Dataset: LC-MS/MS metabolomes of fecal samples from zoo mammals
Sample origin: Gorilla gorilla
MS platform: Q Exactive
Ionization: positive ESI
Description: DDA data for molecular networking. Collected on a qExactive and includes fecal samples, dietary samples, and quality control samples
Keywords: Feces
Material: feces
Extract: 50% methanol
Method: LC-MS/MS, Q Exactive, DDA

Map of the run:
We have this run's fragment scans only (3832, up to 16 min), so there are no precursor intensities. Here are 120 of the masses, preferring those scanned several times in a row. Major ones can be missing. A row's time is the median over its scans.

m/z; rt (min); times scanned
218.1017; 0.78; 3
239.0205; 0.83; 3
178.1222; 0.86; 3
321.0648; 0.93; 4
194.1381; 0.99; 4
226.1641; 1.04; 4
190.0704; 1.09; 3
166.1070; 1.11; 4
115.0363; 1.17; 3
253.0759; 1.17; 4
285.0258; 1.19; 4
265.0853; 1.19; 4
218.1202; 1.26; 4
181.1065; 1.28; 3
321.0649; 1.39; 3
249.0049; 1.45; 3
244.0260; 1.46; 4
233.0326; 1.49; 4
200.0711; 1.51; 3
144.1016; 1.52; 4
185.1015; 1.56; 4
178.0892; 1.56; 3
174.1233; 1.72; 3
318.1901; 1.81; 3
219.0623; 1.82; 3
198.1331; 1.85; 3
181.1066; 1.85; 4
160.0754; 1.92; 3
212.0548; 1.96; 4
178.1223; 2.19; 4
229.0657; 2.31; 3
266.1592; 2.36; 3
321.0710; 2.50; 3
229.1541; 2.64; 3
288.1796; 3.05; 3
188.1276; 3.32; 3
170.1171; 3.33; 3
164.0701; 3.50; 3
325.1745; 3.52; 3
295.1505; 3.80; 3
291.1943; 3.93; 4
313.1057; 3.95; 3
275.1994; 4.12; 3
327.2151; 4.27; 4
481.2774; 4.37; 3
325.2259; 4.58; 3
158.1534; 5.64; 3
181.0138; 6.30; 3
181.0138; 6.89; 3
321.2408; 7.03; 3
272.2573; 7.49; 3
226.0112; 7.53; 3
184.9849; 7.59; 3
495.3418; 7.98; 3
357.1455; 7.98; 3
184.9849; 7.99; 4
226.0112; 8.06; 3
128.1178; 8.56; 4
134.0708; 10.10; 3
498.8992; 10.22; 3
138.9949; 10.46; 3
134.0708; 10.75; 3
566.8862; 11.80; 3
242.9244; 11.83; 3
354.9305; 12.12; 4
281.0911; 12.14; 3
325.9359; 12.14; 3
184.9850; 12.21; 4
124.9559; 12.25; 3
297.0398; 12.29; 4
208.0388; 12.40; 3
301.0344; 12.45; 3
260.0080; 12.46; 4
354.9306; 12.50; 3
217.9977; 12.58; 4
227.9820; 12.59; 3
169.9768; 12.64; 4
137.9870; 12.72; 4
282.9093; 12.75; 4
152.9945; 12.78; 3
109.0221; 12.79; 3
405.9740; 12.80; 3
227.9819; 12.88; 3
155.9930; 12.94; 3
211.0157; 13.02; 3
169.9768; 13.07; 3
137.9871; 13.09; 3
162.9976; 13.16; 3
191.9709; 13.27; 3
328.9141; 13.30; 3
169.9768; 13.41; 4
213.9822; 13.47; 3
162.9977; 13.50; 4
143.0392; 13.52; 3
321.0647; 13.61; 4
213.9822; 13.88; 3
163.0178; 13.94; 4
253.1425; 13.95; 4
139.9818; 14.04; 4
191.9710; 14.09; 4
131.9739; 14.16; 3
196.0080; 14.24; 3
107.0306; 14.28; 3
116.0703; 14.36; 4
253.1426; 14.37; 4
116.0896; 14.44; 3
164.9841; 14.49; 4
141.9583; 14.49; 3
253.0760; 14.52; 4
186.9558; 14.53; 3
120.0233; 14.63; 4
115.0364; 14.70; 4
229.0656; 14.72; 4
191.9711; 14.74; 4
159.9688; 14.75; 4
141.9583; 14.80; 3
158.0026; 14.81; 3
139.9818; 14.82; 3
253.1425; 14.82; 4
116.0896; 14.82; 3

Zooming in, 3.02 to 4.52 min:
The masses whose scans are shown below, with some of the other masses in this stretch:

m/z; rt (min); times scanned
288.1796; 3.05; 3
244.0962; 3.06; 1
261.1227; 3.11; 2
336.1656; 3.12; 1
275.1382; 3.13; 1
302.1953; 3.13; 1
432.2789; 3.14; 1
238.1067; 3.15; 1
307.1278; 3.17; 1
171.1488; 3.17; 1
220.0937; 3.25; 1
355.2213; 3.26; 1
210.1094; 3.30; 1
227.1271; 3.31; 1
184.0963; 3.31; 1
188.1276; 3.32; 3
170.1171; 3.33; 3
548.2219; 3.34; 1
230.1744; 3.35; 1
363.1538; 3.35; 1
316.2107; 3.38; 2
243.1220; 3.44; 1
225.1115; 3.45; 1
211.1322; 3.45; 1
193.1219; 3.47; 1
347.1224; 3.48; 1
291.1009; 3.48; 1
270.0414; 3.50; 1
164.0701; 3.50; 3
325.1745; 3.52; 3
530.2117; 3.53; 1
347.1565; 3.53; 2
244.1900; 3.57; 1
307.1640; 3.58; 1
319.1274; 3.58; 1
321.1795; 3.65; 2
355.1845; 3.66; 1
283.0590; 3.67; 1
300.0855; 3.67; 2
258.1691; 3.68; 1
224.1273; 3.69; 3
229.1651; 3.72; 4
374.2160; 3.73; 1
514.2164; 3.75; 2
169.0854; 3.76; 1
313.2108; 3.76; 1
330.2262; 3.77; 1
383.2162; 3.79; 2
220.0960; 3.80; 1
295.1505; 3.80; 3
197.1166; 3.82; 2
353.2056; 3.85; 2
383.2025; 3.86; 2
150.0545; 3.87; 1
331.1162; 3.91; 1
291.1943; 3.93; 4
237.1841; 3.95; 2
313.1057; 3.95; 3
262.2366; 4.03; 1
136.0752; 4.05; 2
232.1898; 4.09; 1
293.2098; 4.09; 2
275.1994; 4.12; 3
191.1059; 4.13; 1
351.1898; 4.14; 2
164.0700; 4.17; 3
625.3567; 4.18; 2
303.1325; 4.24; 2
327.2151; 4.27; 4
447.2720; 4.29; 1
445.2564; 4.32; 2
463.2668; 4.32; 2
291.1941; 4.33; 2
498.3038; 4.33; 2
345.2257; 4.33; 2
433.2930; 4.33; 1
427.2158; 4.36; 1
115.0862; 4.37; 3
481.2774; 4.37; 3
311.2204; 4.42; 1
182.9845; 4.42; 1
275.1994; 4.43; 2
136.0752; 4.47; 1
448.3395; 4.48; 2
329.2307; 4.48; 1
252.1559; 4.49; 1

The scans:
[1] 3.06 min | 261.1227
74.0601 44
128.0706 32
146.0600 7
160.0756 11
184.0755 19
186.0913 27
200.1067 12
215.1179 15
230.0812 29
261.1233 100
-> C14H17N2O3+ fits the precursor's mass; [M+H]+ of C14H16N2O3. Structure not assigned.
Peak assignments: 261.1233: C14H17N2O3+ precursor; 230.0812: C13H12NO3+ (loss of CH5N); 215.1179: C13H15N2O+ (loss of CH2O2); 200.1067: C13H14NO+ (loss of CH3NO2); 186.0913: C12H12NO+ (loss of C2H5NO2); 184.0755: C12H10NO+ (loss of C2H7NO2); 160.0756: C10H10NO+; 146.0600: C9H8NO+; 128.0706: C6H10NO2+; 74.0601: C3H8NO+

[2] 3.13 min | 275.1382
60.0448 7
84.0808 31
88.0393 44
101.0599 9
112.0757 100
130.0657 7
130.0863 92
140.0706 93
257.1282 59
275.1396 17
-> Likely formula C15H18N2O3 ([M+H]+, ion C15H19N2O3+).
Peak assignments: 275.1396: C15H19N2O3+ precursor; 257.1282: C15H17N2O2+ (loss of H2O); 140.0706: C7H10NO2+; 130.0863: C6H12NO2+; 130.0657: C9H8N+; 112.0757: C6H10NO+; 101.0599: C5H9O2+; 88.0393: C3H6NO2+; 84.0808: C5H10N+; 60.0448: C2H6NO+
Chance of each structure for C15H18N2O3 [M+H]+: O=C(O)CCCCNCC(=O)c1c[nH]c2ccccc12 (in silico) (10%); not listed (90%)

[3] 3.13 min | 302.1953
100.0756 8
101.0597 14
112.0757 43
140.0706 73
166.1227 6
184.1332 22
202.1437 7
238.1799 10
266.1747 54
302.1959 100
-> Likely formula C15H27NO5 ([M+H]+, ion C15H28NO5+).
Peak assignments: 302.1959: C15H28NO5+ precursor; 266.1747: C15H24NO3+ (loss of 2 H2O); 238.1799: C14H24NO2+ (loss of CH2O2 + H2O); 202.1437: C10H20NO3+; 184.1332: C10H18NO2+; 166.1227: C10H16NO+; 140.0706: C7H10NO2+; 112.0757: C6H10NO+; 101.0597: C5H9O2+; 100.0756: C5H10NO+

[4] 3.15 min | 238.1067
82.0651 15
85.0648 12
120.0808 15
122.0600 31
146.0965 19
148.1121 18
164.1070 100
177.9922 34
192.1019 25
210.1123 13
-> The ion is C12H16NO4+.
Peak assignments: 210.1123: C11H16NO3+ (loss of CO); 192.1019: C11H14NO2+ (loss of CH2O2); 164.1070: C10H14NO+ (loss of C2H2O3); 148.1121: C10H14N+ (loss of C2H2O4); 146.0965: C10H12N+ (loss of C2H4O4); 122.0600: C7H8NO+; 120.0808: C8H10N+; 85.0648: C5H9O+; 82.0651: C5H8N+
Chance of each structure for C12H15NO4 [M+H]+: Cc1ccc(C=O)n1CCCCC(=O)C(=O)O (in silico) (9%); CC1OC(=O)C(n2c(C=O)ccc2CO)C1C (3%); not listed (88%)

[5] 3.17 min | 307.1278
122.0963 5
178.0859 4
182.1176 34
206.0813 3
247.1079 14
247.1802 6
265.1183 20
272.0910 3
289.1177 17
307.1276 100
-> The ion is C15H19N2O5+.
Peak assignments: 307.1276: C15H19N2O5+ precursor; 289.1177: C15H17N2O4+ (loss of H2O); 272.0910: C15H14NO4+ (loss of H2O + NH3); 265.1183: C13H17N2O4+ (loss of C2H2O); 247.1079: C13H15N2O3+ (loss of C2H4O2); 206.0813: C11H12NO3+; 182.1176: C10H16NO2+; 178.0859: C10H12NO2+; 122.0963: C8H12N+

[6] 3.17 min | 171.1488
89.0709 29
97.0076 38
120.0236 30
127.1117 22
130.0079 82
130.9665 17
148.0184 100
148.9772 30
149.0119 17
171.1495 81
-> Likely formula C9H18N2O ([M+H]+, ion C9H19N2O+). Some main peaks are unassigned, so the spectrum may be mixed.

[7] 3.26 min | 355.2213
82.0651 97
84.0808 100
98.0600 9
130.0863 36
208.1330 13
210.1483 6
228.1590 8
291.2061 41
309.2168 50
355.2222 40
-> Tentative composition C18H31N2O5+. This ion alone may not settle the call.
Peak assignments: 355.2222: C18H31N2O5+ precursor; 309.2168: C17H29N2O3+ (loss of CH2O2); 291.2061: C17H27N2O2+ (loss of CH2O2 + H2O); 228.1590: C12H22NO3+; 210.1483: C12H20NO2+; 208.1330: C12H18NO2+; 130.0863: C6H12NO2+; 98.0600: C5H8NO+; 84.0808: C5H10N+; 82.0651: C5H8N+

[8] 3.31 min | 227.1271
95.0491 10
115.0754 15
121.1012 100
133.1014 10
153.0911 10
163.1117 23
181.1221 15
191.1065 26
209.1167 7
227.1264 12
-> The ion is C12H19O4+.
Peak assignments: 227.1264: C12H19O4+ precursor; 209.1167: C12H17O3+ (loss of H2O); 191.1065: C12H15O2+ (loss of 2 H2O); 181.1221: C11H17O2+ (loss of CH2O2); 163.1117: C11H15O+ (loss of CH2O2 + H2O); 153.0911: C9H13O2+ (loss of C3H6O2); 133.1014: C10H13+ (loss of C2H6O4); 121.1012: C9H13+; 115.0754: C6H11O2+; 95.0491: C6H7O+

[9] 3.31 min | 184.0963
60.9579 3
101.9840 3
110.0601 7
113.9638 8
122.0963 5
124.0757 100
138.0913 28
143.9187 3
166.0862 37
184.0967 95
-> Likely formula C9H13NO3 ([M+H]+, ion C9H14NO3+).
Peak assignments: 184.0967: C9H14NO3+ precursor; 166.0862: C9H12NO2+ (loss of H2O); 138.0913: C8H12NO+ (loss of CH2O2); 124.0757: C7H10NO+ (loss of C2H4O2); 122.0963: C8H12N+ (loss of CH2O3); 110.0601: C6H8NO+ (loss of C3H6O2)
Chance of each structure for C9H13NO3 [M+H]+: CC1(C)OC(=O)C2C(=O)NCCC21 (7%); O=C(O)CC12CCCN1C(=O)CC2 (in silico) (4%); not listed (89%)

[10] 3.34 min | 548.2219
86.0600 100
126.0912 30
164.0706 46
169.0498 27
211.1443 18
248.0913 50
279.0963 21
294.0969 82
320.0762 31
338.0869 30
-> Candidate ion formulas, none certain: C26H34N3O10+ 0.12. By mass alone: 126.0912 C7H12NO+, 86.0600 C4H8NO+.

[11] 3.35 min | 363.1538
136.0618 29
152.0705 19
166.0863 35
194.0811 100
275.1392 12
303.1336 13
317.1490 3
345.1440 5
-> Tentative composition C18H23N2O6+.
Peak assignments: 345.1440: C18H21N2O5+ (loss of H2O); 303.1336: C16H19N2O4+ (loss of C2H4O2); 275.1392: C15H19N2O3+ (loss of C3H4O3); 194.0811: C10H12NO3+; 166.0863: C9H12NO2+; 152.0705: C8H10NO2+

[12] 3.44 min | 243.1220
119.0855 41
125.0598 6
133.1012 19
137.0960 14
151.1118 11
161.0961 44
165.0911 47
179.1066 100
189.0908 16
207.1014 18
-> Likely formula C12H18O5 ([M+H]+, ion C12H19O5+).
Peak assignments: 207.1014: C12H15O3+ (loss of 2 H2O); 189.0908: C12H13O2+ (loss of 3 H2O); 179.1066: C11H15O2+ (loss of CH2O2 + H2O); 165.0911: C10H13O2+ (loss of C2H6O3); 161.0961: C11H13O+; 151.1118: C10H15O+ (loss of C2H4O4); 137.0960: C9H13O+; 133.1012: C10H13+; 125.0598: C7H9O2+; 119.0855: C9H11+

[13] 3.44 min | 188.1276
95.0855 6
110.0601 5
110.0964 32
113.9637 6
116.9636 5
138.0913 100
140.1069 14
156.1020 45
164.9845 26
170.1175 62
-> Likely formula C9H17NO3 ([M+H]+, ion C9H18NO3+).
Peak assignments: 170.1175: C9H16NO2+ (loss of H2O); 156.1020: C8H14NO2+ (loss of CH4O); 140.1069: C8H14NO+ (loss of CH4O2); 138.0913: C8H12NO+; 110.0964: C7H12N+ (loss of C2H6O3); 110.0601: C6H8NO+; 95.0855: C7H11+ (loss of C2H7NO3)

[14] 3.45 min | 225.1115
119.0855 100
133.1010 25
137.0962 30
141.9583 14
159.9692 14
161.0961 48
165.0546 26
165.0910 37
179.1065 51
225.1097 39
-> Comes out with scan 12, and together they fit one molecule, C12H18O5, as [M+H]+ there and [M+H-H2O]+ here. The ion is then C12H17O4+.
Peak assignments: 225.1097: C12H17O4+ precursor; 179.1065: C11H15O2+ (loss of CH2O2); 165.0910: C10H13O2+ (loss of C2H4O2); 165.0546: C9H9O3+ (loss of C3H8O); 161.0961: C11H13O+ (loss of CH2O2 + H2O); 137.0962: C9H13O+ (loss of C3H4O3); 133.1010: C10H13+ (loss of C2H4O4); 119.0855: C9H11+

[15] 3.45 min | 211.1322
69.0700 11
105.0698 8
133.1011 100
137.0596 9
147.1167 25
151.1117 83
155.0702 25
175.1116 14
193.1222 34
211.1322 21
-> [M+H]+, C12H18O3, CCC=CCC1C(=O)CCC1CC(=O)O, Jasmonic acid [level 2] A positional isomer or stereoisomer could give the same spectrum. Belongs to Lipids and lipid-like molecules / Fatty Acyls.
Peak assignments: 211.1322: C12H19O3+ precursor; 193.1222: C12H17O2+ (loss of H2O); 175.1116: C12H15O+ (loss of 2 H2O); 155.0702: C8H11O3+ (loss of C4H8); 151.1117: C10H15O+ (loss of C2H4O2); 147.1167: C11H15+ (loss of CH2O2 + H2O); 137.0596: C8H9O2+ (loss of C4H10O); 133.1011: C10H13+ (loss of C2H6O3); 105.0698: C8H9+; 69.0700: C5H9+

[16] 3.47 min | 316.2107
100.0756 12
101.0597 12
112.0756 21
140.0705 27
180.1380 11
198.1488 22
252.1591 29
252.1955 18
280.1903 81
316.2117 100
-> Likely formula C16H29NO5 ([M+H]+, ion C16H30NO5+).
Peak assignments: 316.2117: C16H30NO5+ precursor; 280.1903: C16H26NO3+ (loss of 2 H2O); 252.1955: C15H26NO2+ (loss of CH2O2 + H2O); 252.1591: C14H22NO3+; 198.1488: C11H20NO2+; 180.1380: C11H18NO+; 140.0705: C7H10NO2+; 112.0756: C6H10NO+; 101.0597: C5H9O2+; 100.0756: C5H10NO+

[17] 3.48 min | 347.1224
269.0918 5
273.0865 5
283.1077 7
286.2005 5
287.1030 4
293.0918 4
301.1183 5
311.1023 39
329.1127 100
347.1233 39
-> Likely formula C17H18N2O6 ([M+H]+, ion C17H19N2O6+).
Peak assignments: 347.1233: C17H19N2O6+ precursor; 329.1127: C17H17N2O5+ (loss of H2O); 311.1023: C17H15N2O4+ (loss of 2 H2O); 301.1183: C16H17N2O4+ (loss of CH2O2); 283.1077: C16H15N2O3+ (loss of CH2O2 + H2O); 273.0865: C14H13N2O4+ (loss of C3H6O2); 269.0918: C15H13N2O3+ (loss of C2H6O3)
Chance of each structure for C17H18N2O6 [M+H]+: O=Cc1cc(CCC(=O)O)c(Cc2[nH]c(C=O)cc2CCC(=O)O)[nH]1 (21%); not listed (79%)

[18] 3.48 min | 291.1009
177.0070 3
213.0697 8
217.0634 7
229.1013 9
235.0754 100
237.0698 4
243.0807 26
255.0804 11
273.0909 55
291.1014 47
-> Precursor ion composition C19H15O3+; no structure assigned.
Peak assignments: 291.1014: C19H15O3+ precursor; 273.0909: C19H13O2+ (loss of H2O); 255.0804: C19H11O+ (loss of 2 H2O); 243.0807: C18H11O+ (loss of CH4O2); 235.0754: C16H11O2+ (loss of C3H4O); 229.1013: C18H13+ (loss of CH2O3); 213.0697: C17H9+ (loss of C2H6O3)

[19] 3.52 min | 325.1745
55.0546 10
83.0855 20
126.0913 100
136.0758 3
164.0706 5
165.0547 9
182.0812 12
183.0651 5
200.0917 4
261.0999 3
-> Tentative composition C16H25N2O5+.
Peak assignments: 183.0651: C9H11O4+; 182.0812: C9H12NO3+; 165.0547: C9H9O3+; 164.0706: C9H10NO2+; 126.0913: C7H12NO+; 83.0855: C6H11+; 55.0546: C4H7+

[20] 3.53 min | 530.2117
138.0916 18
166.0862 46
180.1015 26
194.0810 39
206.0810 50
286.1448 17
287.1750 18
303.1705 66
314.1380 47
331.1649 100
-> Candidate ion formulas, none certain: C26H32N3O9+ 0.17. By mass alone: 138.0916 C8H12NO+.

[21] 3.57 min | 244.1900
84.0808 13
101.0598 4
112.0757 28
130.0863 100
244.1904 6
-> Likely formula C13H25NO3 ([M+H]+, ion C13H26NO3+).
Peak assignments: 244.1904: C13H26NO3+ precursor; 130.0863: C6H12NO2+; 112.0757: C6H10NO+; 101.0598: C5H9O2+; 84.0808: C5H10N+

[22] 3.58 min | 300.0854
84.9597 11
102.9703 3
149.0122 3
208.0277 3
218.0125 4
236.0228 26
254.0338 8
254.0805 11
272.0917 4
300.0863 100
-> Losses from the precursor: CO to 272.0917, CH2O2 to 254.0805.

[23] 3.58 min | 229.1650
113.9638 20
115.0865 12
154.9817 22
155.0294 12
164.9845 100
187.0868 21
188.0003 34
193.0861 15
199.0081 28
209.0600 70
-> Tentative composition C10H21N4O2+. This spectrum alone may not be enough to confirm it. Some main peaks are unassigned, so the spectrum may be mixed.

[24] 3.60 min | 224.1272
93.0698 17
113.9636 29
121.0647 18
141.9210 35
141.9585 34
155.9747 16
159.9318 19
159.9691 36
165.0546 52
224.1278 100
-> The ion is C12H18NO3+. This scan alone may not settle the call. Some main peaks are unassigned, so the spectrum may be mixed.

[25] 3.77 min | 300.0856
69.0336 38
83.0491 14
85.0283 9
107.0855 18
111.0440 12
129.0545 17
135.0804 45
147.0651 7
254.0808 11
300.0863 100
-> Tentative composition C16H14NO5+.
Peak assignments: 300.0863: C16H14NO5+ precursor; 254.0808: C15H12NO3+ (loss of CH2O2); 129.0545: C6H9O3+; 111.0440: C6H7O2+; 85.0283: C4H5O2+; 83.0491: C5H7O+; 69.0336: C4H5O+

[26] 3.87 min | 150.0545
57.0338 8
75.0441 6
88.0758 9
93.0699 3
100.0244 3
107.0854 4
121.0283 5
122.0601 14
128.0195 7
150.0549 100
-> Tentative composition C8H8NO2+.

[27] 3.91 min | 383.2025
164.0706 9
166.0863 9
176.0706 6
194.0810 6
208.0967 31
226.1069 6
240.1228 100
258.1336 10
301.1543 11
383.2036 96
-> By mass alone: 166.0863 C9H12NO2+.

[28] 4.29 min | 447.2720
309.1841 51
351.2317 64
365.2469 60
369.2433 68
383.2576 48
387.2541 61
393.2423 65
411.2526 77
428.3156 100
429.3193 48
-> The ion is C26H39O6+.
Peak assignments: 411.2526: C26H35O4+ (loss of 2 H2O); 393.2423: C26H33O3+ (loss of 3 H2O); 387.2541: C24H35O4+ (loss of C2H4O2); 383.2576: C25H35O3+ (loss of CH2O2 + H2O); 369.2433: C24H33O3+ (loss of C2H6O3); 365.2469: C25H33O2+; 351.2317: C24H31O2+

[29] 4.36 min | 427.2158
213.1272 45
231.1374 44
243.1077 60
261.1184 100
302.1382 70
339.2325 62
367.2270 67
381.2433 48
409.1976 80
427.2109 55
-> Not annotated.

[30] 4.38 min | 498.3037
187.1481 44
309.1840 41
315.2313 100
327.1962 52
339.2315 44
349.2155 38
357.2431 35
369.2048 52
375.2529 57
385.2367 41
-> Likely formula C26H40O8 ([M+NH4]+, ion C26H44NO8+).
Peak assignments: 385.2367: C24H33O4+; 375.2529: C23H35O4+; 369.2048: C23H29O4+; 357.2431: C23H33O3+; 349.2155: C24H29O2+; 339.2315: C23H31O2+; 315.2313: C21H31O2+; 187.1481: C14H19+

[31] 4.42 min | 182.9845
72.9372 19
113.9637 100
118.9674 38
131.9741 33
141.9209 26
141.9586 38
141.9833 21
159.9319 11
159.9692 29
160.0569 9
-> Reads as inorganic or metal-containing ion.

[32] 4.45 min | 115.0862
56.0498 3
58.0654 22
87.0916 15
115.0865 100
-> Tentatively 1,3-Dimethyl-2-imidazolidinone, CN1CCN(C)C1=O (C5H10N2O, [M+H]+).
Peak assignments: 115.0865: C5H11N2O+ precursor; 87.0916: C4H11N2+ (loss of CO); 58.0654: C3H8N+ (loss of C2H3NO); 56.0498: C3H6N+ (loss of C2H5NO)
Chance of each structure for C5H10N2O [M+H]+: 1,3-Dimethyl-2-imidazolidinone, CN1CCN(C)C1=O (68%); 1-methylpiperazin-2-one, CN1CCNCC1=O (7%); not listed (25%)

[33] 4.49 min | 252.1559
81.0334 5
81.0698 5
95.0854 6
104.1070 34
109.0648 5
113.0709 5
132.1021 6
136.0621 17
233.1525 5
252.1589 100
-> By mass alone: 132.1021 C6H14NO2+, 104.1070 C5H14NO+, 95.0854 C7H11+, 81.0698 C6H9+. Often a marker: 104.1070 (choline); isomers are possible.

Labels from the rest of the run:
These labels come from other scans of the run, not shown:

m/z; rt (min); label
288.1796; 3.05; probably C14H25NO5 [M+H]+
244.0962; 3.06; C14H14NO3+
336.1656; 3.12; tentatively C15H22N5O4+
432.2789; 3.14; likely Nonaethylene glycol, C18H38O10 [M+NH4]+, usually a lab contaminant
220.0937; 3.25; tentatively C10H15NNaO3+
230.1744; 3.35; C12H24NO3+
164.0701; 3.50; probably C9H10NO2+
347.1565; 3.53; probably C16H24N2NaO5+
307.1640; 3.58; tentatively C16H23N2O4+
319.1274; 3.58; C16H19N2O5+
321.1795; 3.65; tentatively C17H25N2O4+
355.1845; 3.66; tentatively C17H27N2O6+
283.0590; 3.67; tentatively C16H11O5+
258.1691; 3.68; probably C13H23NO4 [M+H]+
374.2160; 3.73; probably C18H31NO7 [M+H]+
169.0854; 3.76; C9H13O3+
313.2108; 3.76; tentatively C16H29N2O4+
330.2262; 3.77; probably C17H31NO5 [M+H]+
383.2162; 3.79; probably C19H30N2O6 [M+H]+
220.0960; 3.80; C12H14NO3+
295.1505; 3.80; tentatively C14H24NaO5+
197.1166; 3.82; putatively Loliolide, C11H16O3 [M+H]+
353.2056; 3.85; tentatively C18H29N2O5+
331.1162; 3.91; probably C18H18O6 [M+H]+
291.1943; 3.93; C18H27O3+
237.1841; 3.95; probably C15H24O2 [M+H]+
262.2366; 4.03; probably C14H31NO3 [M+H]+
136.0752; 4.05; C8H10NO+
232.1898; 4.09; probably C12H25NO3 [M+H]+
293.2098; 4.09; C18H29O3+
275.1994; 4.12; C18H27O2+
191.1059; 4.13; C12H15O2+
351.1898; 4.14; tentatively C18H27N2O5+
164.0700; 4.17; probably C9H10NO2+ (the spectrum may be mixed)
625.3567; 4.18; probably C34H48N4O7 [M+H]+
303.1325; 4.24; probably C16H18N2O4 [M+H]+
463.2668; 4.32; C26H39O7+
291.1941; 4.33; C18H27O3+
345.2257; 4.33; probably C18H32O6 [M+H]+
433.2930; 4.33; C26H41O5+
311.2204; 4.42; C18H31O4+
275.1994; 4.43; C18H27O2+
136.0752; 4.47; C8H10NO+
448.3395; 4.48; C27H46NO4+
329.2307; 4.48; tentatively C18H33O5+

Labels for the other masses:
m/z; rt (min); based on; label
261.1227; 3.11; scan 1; probably C14H16N2O3 [M+H]+
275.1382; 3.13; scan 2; probably C15H18N2O3 [M+H]+
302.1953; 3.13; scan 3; probably C15H27NO5 [M+H]+
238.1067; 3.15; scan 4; C12H16NO4+
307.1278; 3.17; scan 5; C15H19N2O5+
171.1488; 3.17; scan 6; probably C9H18N2O [M+H]+ (the spectrum may be mixed)
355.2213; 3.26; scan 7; tentatively C18H31N2O5+
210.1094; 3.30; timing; probably [M+Na]+ of the molecule that gives 188.1276 (C9H17NO3)
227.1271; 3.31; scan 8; C12H19O4+
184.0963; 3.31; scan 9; probably C9H13NO3 [M+H]+
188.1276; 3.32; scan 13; probably C9H17NO3 [M+H]+
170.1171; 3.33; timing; probably [M+H-H2O]+ of the molecule that gives 188.1276 (C9H17NO3)
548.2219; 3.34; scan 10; unknown
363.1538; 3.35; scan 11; tentatively C18H23N2O6+
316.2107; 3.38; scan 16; probably C16H29NO5 [M+H]+
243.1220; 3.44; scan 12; probably C12H18O5 [M+H]+
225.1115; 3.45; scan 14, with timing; probably [M+H-H2O]+ of the molecule that gives 243.1220 (C12H18O5)
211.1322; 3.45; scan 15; putatively Jasmonic acid, C12H18O3 [M+H]+
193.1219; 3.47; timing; probably [M+H-H2O]+ of the molecule that gives 211.1322 (putatively Jasmonic acid)
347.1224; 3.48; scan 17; probably C17H18N2O6 [M+H]+
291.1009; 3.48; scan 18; C19H15O3+
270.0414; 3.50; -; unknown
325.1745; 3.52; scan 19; tentatively C16H25N2O5+
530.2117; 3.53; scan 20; unknown
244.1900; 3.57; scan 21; probably C13H25NO3 [M+H]+
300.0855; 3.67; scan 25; tentatively C16H14NO5+
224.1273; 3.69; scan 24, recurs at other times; probably C12H18NO3+ (the spectrum may be mixed) (perhaps background, or a peak's tail)
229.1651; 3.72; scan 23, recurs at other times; tentatively C10H21N4O2+ (the spectrum may be mixed) (perhaps background, or a peak's tail)
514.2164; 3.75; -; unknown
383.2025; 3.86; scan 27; unknown
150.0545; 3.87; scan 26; tentatively C8H8NO2+
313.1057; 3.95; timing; probably [M+H-H2O]+ of the molecule that gives 331.1162 (C18H18O6)
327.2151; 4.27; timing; probably [M+H-H2O]+ of the molecule that gives 345.2257 (C18H32O6)
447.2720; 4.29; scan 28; C26H39O6+
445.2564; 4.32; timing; probably [M+H-2H2O]+ of the molecule that gives 498.3038 (C26H40O8)
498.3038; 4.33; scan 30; probably C26H40O8 [M+NH4]+
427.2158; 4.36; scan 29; unknown
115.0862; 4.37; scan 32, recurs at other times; tentatively 1,3-Dimethyl-2-imidazolidinone, C5H10N2O [M+H]+ (perhaps background, or a peak's tail)
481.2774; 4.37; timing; probably [M+H]+ of the molecule that gives 498.3038 (C26H40O8)
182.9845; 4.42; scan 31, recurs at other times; probably an inorganic or metal-containing ion (perhaps background, or a peak's tail)
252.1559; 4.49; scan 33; unknown

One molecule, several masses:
- At 3.32 min, 3 masses probably come from one molecule, C9H17NO3: 188.1276 [M+H]+, 210.1094 [M+Na]+ and 170.1171 [M+H-H2O]+.
- At 3.44 min, 2 masses probably come from one molecule, C12H18O5: 243.1220 [M+H]+ and 225.1115 [M+H-H2O]+.
- At 3.45 min, 2 masses probably come from one molecule, putatively Jasmonic acid (C12H18O3): 211.1322 [M+H]+ and 193.1219 [M+H-H2O]+.
- At 3.91 min, 2 masses probably come from one molecule, C18H18O6: 331.1162 [M+H]+ and 313.1057 [M+H-H2O]+.
- At 4.33 min, 3 masses probably come from one molecule, C26H40O8: 498.3038 [M+NH4]+, 481.2774 [M+H]+ and 445.2564 [M+H-2H2O]+.
- At 4.33 min, 2 masses probably come from one molecule, C18H32O6: 345.2257 [M+H]+ and 327.2151 [M+H-H2O]+.